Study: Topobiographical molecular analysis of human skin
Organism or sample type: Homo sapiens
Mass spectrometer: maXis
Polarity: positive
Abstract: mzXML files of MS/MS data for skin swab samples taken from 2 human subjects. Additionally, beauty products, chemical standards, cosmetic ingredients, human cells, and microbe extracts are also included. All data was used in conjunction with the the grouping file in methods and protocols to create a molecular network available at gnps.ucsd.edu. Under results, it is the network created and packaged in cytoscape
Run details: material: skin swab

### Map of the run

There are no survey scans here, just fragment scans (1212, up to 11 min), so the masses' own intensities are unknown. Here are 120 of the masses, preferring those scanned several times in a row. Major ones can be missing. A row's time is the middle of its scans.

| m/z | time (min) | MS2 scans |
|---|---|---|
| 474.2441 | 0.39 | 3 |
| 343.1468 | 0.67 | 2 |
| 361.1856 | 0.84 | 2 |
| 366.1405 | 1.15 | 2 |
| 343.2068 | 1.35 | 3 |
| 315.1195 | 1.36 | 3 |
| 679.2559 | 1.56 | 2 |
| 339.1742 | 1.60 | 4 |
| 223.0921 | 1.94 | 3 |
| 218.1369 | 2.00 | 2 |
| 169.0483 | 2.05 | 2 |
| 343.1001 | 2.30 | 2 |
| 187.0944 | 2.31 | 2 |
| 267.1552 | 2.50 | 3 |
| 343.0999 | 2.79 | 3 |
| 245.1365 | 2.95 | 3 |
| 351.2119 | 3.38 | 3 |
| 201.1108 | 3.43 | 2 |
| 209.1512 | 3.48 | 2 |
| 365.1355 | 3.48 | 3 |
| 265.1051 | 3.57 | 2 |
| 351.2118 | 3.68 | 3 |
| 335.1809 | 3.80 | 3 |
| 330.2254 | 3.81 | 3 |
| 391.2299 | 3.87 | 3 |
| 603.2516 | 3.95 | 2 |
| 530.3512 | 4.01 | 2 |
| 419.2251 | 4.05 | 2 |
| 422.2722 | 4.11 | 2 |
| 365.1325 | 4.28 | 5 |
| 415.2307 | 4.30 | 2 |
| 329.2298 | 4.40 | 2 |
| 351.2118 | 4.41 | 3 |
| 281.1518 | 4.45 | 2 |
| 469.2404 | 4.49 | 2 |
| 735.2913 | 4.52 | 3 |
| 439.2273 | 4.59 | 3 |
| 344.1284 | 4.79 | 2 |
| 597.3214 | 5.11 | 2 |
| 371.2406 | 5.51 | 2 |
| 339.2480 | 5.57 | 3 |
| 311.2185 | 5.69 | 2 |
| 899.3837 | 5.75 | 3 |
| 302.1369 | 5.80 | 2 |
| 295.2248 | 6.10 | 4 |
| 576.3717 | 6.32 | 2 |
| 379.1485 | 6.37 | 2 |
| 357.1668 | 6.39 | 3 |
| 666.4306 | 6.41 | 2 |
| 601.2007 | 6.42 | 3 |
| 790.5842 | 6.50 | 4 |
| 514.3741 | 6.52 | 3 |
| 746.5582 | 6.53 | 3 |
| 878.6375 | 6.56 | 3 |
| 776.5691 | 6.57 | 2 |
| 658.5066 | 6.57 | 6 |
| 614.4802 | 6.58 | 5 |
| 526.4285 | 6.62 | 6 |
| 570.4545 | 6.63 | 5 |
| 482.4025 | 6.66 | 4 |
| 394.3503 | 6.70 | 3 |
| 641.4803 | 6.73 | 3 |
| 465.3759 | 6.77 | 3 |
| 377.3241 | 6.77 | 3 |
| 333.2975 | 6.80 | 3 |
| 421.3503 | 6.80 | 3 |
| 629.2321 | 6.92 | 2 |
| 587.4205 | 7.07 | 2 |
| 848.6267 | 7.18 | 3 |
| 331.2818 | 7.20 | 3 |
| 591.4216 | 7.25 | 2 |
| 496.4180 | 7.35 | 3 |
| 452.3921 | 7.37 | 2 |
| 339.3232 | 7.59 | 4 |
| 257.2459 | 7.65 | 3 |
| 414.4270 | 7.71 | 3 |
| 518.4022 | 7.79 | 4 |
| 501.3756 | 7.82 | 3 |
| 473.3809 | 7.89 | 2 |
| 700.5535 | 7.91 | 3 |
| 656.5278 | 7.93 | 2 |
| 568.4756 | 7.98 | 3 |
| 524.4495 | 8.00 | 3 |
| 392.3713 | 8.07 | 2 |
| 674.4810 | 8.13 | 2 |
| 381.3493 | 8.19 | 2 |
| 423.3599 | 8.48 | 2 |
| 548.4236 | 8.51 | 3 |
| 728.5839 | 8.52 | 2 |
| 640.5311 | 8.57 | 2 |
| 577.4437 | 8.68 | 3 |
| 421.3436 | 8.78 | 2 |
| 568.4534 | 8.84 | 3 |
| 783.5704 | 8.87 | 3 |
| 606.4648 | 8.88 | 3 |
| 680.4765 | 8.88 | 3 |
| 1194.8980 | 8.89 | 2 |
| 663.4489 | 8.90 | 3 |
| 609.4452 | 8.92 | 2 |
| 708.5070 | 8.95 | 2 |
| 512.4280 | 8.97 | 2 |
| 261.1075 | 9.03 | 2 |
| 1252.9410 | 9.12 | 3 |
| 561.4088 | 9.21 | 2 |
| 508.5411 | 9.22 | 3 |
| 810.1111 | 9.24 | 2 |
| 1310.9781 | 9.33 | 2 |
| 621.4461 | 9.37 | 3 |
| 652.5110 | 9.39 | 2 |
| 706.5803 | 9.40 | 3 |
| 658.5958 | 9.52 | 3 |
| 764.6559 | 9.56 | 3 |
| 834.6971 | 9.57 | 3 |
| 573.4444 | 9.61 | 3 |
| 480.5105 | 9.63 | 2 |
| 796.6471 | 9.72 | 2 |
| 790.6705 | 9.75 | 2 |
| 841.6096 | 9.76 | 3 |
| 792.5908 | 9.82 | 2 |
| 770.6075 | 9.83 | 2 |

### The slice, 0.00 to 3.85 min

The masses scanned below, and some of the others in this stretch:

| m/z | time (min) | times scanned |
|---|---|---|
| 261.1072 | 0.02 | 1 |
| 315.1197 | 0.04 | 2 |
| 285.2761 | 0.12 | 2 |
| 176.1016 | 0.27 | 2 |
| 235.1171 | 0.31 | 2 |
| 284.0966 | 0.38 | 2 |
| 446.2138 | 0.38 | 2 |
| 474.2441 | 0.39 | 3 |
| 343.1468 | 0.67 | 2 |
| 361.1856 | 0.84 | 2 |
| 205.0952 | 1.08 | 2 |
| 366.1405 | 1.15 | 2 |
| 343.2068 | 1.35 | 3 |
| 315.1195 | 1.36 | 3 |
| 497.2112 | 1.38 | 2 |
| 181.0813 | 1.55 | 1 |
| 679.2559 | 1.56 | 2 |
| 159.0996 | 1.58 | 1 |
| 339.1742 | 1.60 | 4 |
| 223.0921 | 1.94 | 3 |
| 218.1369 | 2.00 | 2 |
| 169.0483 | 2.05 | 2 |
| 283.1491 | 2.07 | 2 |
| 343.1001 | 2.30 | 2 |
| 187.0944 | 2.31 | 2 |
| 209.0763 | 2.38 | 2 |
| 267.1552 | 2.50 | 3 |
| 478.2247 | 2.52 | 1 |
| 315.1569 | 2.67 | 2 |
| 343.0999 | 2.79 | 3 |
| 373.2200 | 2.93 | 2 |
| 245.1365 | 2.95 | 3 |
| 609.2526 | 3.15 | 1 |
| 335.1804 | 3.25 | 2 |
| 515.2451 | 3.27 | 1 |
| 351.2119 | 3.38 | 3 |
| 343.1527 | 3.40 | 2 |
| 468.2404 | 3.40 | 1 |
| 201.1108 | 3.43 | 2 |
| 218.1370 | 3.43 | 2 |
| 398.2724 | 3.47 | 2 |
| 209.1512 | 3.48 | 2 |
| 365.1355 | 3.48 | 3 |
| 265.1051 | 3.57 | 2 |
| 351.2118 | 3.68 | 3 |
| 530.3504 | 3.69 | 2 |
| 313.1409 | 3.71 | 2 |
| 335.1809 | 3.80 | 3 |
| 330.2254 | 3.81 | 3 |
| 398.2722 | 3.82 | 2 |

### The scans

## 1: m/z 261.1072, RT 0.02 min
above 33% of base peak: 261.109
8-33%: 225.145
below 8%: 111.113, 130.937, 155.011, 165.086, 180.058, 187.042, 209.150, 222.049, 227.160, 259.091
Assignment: Tentative composition C13H18NaO4+. This ion alone may not settle the call.

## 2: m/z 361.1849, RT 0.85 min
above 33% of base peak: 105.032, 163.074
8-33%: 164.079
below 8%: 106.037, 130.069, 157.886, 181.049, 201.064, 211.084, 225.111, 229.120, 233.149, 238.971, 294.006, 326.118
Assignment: Tentative composition C20H26NO5+. What was isolated is the M+1 isotope of that ion. (p = 0.56)

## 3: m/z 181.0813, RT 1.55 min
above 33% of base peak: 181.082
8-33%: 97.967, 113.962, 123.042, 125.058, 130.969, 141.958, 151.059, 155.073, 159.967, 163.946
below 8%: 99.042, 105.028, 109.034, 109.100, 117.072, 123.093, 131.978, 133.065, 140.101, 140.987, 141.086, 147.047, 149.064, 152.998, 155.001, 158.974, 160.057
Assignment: Tentative composition C8H14NaO3+. This ion alone may not settle the call.

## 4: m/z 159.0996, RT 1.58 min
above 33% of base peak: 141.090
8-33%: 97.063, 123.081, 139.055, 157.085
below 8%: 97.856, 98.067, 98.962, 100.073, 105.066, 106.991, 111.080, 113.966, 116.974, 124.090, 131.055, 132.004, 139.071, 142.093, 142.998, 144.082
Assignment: Tentative composition C8H15O3+. This scan alone may not settle the call. (p = 0.54).
Assigned peaks:
141.090 C8H13O2+ (H2O lost)
123.081 C8H11O+ (2 H2O lost)
111.080 C7H11O+ (CH4O2 lost)
97.063 C6H9O+ (C2H6O2 lost)

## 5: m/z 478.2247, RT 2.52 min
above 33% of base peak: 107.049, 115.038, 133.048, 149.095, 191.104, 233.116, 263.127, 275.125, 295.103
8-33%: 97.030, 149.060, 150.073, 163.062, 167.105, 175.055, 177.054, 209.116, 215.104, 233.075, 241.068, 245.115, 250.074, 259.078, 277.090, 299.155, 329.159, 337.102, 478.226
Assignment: [M+NH4]+ of C21H32O11; probably CC(CCc1ccc(O)cc1)OC1OC(COC2OCC(O)(CO)C2O)C(O)C(O)C1O or a near isomer. (p = 0.83). Class: Fatty Acyls.
Assigned peaks:
478.226 C21H36NO11+ (precursor)
329.159 C16H25O7+
295.103 C11H19O9+
277.090 C11H17O8+
259.078 C11H15O7+
245.115 C15H17O3+
241.068 C11H13O6+
233.116 C14H17O3+
215.104 C14H15O2+
209.116 C12H17O3+
191.104 C12H15O2+
177.054 C10H9O3+
167.105 C10H15O2+
149.095 C10H13O+
149.060 C9H9O2+
133.048 C5H9O4+
115.038 C5H7O3+
107.049 C7H7O+
Ranked candidates for C21H32O11 [M+NH4]+:
CC(CCc1ccc(O)cc1)OC1OC(COC2OCC(O)(CO)C2O)C(O)C(O)C1O, p=0.39
CC(CCc1ccc(O)cc1)OC1OC(COC2OC(CO)C(O)C2O)C(O)C(O)C1O, p=0.04
CC(CCc1ccc(O)cc1)OC1OC(COC2OCC(O)C(O)C2O)C(O)C(O)C1O, p=0.03
something else, p=0.54

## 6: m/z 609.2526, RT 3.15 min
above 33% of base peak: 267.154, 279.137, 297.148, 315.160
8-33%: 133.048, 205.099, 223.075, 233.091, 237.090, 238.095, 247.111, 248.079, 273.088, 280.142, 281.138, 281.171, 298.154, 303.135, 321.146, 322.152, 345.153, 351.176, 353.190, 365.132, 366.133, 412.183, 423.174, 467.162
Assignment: Ion C30H41O13+, likely [M+H]+ of C30H40O13; structure open. This scan alone may not settle the call. (p = 0.91).
Assigned peaks:
353.190 C19H29O6+
351.176 C19H27O6+
345.153 C16H25O8+
321.146 C21H21O3+
303.135 C21H19O2+
297.148 C19H21O3+
281.171 C16H25O4+
281.138 C15H21O5+
279.137 C19H19O2+
273.088 C19H13O2+
247.111 C18H15O+
237.090 C16H13O2+
223.075 C15H11O2+
205.099 C16H13+
133.048 C5H9O4+

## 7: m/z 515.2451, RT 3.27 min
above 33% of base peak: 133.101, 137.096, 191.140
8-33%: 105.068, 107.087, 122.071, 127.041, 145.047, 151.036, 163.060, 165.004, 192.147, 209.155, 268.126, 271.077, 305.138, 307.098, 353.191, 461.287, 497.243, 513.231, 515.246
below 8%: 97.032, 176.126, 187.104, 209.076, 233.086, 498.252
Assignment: Tentative composition C25H39O11+. (p = 0.76).
Assigned peaks:
515.246 C25H39O11+ (precursor)
353.191 C19H29O6+
307.098 C12H19O9+
305.138 C17H21O5+
209.155 C13H21O2+
191.140 C13H19O+
165.004 C4H5O7+
163.060 C6H11O5+
151.036 C8H7O3+
145.047 C6H9O4+
137.096 C9H13O+
133.101 C10H13+
105.068 C8H9+

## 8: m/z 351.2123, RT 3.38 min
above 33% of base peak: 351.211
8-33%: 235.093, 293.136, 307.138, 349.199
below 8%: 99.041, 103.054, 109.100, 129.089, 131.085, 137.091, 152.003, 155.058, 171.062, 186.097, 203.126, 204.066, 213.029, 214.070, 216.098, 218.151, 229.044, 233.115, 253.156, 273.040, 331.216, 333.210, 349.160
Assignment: Tentative composition C20H31O5+. This scan alone may not settle the call.

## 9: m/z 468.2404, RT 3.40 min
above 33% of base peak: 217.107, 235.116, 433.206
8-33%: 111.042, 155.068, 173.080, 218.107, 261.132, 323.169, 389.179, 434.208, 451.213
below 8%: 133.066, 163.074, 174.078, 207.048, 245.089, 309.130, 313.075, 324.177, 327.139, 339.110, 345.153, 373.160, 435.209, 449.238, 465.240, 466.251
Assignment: Ion C20H38NO11+, likely [M+NH4]+ of C20H34O11; structure open. (p = 0.87). Class: Carboxylic acids and derivatives.
Assigned peaks:
451.213 C20H35O11+ (NH3 lost)
433.206 C20H33O10+ (H2O + NH3 lost)
389.179 C18H29O9+
324.177 C17H26NO5+
323.169 C14H27O8+
313.075 C10H17O11+
261.132 C12H21O6+
235.116 C10H19O6+
217.107 C10H17O5+
207.048 C7H11O7+
173.080 C8H13O4+
163.074 C10H11O2+
155.068 C8H11O3+
133.066 C9H9O+
111.042 C6H7O2+
Ranked candidates for C20H34O11 [M+NH4]+:
O=C(O)CCCCC(=O)OCCOCCOC(=O)CCCCC(=O)OCCOCCO (in silico), p=0.11
something else, p=0.89

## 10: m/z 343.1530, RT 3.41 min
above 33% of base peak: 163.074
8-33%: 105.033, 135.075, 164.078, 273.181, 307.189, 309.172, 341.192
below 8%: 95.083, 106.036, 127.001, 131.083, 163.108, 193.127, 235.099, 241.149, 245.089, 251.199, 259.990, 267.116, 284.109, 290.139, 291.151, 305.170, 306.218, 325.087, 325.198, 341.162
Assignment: [M+H]+ of C20H22O5; probably Di(propylene glycol) dibenzoate, CC(COCC(C)OC(=O)c1ccccc1)OC(=O)c1ccccc1 or a near isomer. (p = 0.75).
Assigned peaks:
163.074 C10H11O2+
131.083 C10H11+
127.001 C5H3O4+
105.033 C7H5O+
95.083 C7H11+
Ranked candidates for C20H22O5 [M+H]+:
Di(propylene glycol) dibenzoate, CC(COCC(C)OC(=O)c1ccccc1)OC(=O)c1ccccc1, p=0.43
2-(2-benzoyloxypropoxy)propyl benzoate, CC(COC(=O)c1ccccc1)OCC(C)OC(=O)c1ccccc1, p=0.06
something else, p=0.51

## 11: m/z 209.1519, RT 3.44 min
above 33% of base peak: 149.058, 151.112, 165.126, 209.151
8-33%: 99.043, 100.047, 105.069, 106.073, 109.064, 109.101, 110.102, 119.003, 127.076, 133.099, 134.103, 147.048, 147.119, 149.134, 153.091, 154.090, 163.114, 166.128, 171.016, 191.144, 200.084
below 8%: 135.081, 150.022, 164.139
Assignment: Tentative composition C13H21O2+. (p = 0.80).
Assigned peaks:
209.151 C13H21O2+ (precursor)
191.144 C13H19O+ (H2O lost)
165.126 C11H17O+ (C2H4O lost)
153.091 C9H13O2+ (C4H8 lost)
151.112 C10H15O+ (C3H6O lost)
135.081 C9H11O+ (C4H10O lost)
133.099 C10H13+ (C3H8O2 lost)
127.076 C7H11O2+ (C6H10 lost)
109.101 C8H13+
109.064 C7H9O+
105.069 C8H9+
99.043 C5H7O2+

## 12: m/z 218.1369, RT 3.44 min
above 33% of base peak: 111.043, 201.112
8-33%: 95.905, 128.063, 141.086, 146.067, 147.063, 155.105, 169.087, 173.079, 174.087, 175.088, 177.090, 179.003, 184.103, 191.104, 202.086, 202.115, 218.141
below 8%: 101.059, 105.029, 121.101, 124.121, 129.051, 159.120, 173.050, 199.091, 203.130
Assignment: Tentative composition C10H20NO4+. (p = 0.59).
Assigned peaks:
201.112 C10H17O4+ (NH3 lost)
173.079 C8H13O4+ (C2H7N lost)
169.087 C9H13O3+
155.105 C9H15O2+ (CH5NO2 lost)
147.063 C6H11O4+ (C4H9N lost)
121.101 C9H13+
111.043 C6H7O2+
101.059 C5H9O2+

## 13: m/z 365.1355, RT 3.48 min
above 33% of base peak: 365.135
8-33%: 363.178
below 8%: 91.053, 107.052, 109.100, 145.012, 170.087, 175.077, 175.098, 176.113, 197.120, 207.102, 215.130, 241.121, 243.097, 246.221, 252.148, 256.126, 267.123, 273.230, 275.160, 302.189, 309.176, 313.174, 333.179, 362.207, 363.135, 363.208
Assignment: Tentative composition C20H22NaO5+. This ion alone may not settle the call.

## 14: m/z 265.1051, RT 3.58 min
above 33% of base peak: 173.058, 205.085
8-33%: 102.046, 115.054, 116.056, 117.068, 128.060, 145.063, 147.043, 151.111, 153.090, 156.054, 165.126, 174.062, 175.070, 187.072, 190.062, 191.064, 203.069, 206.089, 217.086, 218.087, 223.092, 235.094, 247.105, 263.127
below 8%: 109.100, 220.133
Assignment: Tentative composition C14H17O5+. This scan alone may not settle the call. (p = 0.66).
Assigned peaks:
235.094 C13H15O4+ (CH2O lost)
217.086 C13H13O3+ (CH4O2 lost)
205.085 C12H13O3+ (C2H4O2 lost)
203.069 C12H11O3+ (C2H6O2 lost)
173.058 C11H9O2+ (C3H8O3 lost)
165.126 C11H17O+ (C3O4 lost)
153.090 C9H13O2+
151.111 C10H15O+
147.043 C9H7O2+
145.063 C10H9O+
117.068 C9H9+
115.054 C9H7+
109.100 C8H13+

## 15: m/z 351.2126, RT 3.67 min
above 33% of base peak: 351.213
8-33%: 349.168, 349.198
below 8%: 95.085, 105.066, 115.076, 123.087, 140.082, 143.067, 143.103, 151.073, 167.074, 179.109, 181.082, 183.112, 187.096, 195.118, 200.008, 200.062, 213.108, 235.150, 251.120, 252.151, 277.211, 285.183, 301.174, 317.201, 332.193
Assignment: Tentative composition C18H32NaO5+. This spectrum alone may not be enough to confirm it.

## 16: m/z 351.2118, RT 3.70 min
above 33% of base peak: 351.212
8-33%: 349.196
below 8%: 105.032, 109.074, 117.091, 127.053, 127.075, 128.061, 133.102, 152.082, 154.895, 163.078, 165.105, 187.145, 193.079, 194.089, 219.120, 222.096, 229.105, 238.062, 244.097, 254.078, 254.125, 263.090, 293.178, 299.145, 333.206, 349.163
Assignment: Tentative composition C18H32NaO5+. This ion alone may not settle the call.

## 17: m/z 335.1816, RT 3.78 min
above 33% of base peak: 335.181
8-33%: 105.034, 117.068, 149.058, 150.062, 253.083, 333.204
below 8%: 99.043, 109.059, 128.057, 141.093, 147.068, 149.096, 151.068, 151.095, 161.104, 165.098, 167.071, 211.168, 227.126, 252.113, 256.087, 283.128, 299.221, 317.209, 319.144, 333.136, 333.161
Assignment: Tentative composition C17H28NaO5+. This ion alone may not settle the call.

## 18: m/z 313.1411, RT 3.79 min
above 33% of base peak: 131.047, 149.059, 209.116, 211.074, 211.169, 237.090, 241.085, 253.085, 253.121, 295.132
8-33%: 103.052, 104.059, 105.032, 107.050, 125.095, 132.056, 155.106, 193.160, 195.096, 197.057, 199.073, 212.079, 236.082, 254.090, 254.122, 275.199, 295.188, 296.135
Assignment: Ion C19H21O4+, likely [M+H]+ of C19H20O4; structure open. This scan alone may not settle the call. (p = 0.76).
Assigned peaks:
295.132 C19H19O3+ (H2O lost)
253.121 C17H17O2+ (C2H4O2 lost)
253.085 C16H13O3+ (C3H8O lost)
241.085 C15H13O3+ (C4H8O lost)
237.090 C16H13O2+ (C3H8O2 lost)
211.074 C14H11O2+
209.116 C12H17O3+
199.073 C13H11O2+
197.057 C13H9O2+
155.106 C9H15O2+
149.059 C9H9O2+
131.047 C9H7O+
125.095 C8H13O+
107.050 C7H7O+
105.032 C7H5O+

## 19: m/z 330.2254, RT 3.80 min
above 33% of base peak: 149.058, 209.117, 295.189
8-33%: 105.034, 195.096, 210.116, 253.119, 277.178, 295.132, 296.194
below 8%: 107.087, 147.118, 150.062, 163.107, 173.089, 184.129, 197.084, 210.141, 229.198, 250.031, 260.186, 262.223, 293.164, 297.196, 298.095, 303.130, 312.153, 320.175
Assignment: Tentative composition C17H32NO5+. (p = 0.51).
Assigned peaks:
295.189 C17H27O4+ (H2O + NH3 lost)
277.178 C17H25O3+ (2 H2O + NH3 lost)
260.186 C13H26NO4+ (C4H6O lost)
149.058 C9H9O2+
105.034 C7H5O+

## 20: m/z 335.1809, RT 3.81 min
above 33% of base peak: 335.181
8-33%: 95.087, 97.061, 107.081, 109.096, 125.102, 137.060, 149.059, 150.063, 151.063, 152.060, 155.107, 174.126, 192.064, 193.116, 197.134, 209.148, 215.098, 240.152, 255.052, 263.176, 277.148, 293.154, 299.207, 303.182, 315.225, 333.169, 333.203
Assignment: Tentative composition C17H28NaO5+. This ion alone may not settle the call.

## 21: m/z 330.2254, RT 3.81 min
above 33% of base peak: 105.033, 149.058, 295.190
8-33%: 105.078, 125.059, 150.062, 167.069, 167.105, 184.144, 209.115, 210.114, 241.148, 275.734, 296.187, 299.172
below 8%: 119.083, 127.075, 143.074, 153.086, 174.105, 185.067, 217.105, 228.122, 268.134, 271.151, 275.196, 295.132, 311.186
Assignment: Tentative composition C17H32NO5+. This scan alone may not settle the call. (p = 0.77).
Assigned peaks:
296.187 C16H26NO4+
295.190 C17H27O4+ (H2O + NH3 lost)
271.151 C14H23O5+ (C3H9N lost)
228.122 C11H18NO4+
217.105 C10H17O5+
167.105 C10H15O2+
167.069 C9H11O3+
149.058 C9H9O2+
127.075 C7H11O2+
125.059 C7H9O2+
119.083 C9H11+
105.033 C7H5O+

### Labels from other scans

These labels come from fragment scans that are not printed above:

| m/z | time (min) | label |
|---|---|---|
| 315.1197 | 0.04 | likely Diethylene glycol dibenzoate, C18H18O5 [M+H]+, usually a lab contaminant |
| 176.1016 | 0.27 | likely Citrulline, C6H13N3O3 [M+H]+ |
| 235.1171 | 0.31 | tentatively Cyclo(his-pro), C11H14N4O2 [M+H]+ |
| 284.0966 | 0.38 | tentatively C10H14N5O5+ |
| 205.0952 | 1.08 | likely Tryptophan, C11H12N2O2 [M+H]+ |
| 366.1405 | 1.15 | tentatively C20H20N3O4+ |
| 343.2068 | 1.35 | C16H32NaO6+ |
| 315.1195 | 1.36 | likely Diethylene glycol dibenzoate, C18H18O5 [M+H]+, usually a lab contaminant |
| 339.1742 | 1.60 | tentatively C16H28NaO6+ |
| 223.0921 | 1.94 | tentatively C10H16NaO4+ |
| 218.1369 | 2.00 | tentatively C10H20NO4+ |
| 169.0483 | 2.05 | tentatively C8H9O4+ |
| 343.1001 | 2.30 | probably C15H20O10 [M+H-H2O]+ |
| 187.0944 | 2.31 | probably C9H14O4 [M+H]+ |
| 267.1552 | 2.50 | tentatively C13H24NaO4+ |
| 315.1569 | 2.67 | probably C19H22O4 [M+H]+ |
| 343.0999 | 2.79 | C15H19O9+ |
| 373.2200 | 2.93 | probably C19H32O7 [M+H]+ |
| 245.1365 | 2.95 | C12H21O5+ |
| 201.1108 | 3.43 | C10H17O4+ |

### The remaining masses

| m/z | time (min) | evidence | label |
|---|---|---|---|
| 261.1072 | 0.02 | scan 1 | tentatively C13H18NaO4+ |
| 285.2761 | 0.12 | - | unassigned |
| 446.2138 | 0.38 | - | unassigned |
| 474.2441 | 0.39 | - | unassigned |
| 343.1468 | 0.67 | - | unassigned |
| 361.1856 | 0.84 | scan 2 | perhaps an isotope peak of C20H26NO5+ |
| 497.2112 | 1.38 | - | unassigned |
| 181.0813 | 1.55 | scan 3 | tentatively C8H14NaO3+ |
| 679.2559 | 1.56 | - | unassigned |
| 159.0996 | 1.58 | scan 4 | tentatively C8H15O3+ |
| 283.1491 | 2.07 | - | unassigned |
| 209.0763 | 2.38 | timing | probably [M+Na]+ of the molecule that gives 187.0944 (C9H14O4) |
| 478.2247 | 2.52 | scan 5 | likely CC(CCc1ccc(O)cc1)OC1OC(COC2OCC(O)(CO)C2O)C(O)C(O)C1O or an isomer, C21H32O11 [M+NH4]+ |
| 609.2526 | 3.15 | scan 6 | probably C30H40O13 [M+H]+ |
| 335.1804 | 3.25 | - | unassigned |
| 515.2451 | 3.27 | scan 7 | tentatively C25H39O11+ |
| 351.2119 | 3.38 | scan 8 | tentatively C20H31O5+ |
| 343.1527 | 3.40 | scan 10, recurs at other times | likely Di(propylene glycol) dibenzoate or an isomer, C20H22O5 [M+H]+, usually a lab contaminant (perhaps background, or a peak's tail) |
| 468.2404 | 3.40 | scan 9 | probably C20H34O11 [M+NH4]+ |
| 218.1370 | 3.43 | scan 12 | tentatively C10H20NO4+ |
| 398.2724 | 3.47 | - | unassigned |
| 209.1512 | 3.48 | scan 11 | tentatively C13H21O2+ |
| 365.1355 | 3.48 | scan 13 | tentatively C20H22NaO5+ |
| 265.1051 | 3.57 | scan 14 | tentatively C14H17O5+ |
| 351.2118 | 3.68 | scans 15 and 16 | tentatively C18H32NaO5+ |
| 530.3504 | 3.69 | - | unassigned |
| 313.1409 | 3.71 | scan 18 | probably C19H20O4 [M+H]+ |
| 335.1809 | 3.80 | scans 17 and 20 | tentatively C17H28NaO5+ |
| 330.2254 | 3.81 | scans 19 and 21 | tentatively C17H32NO5+ |
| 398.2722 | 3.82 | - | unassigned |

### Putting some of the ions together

- At 2.31 min, 2 masses probably come from one molecule, C9H14O4: 187.0944 [M+H]+ and 209.0763 [M+Na]+.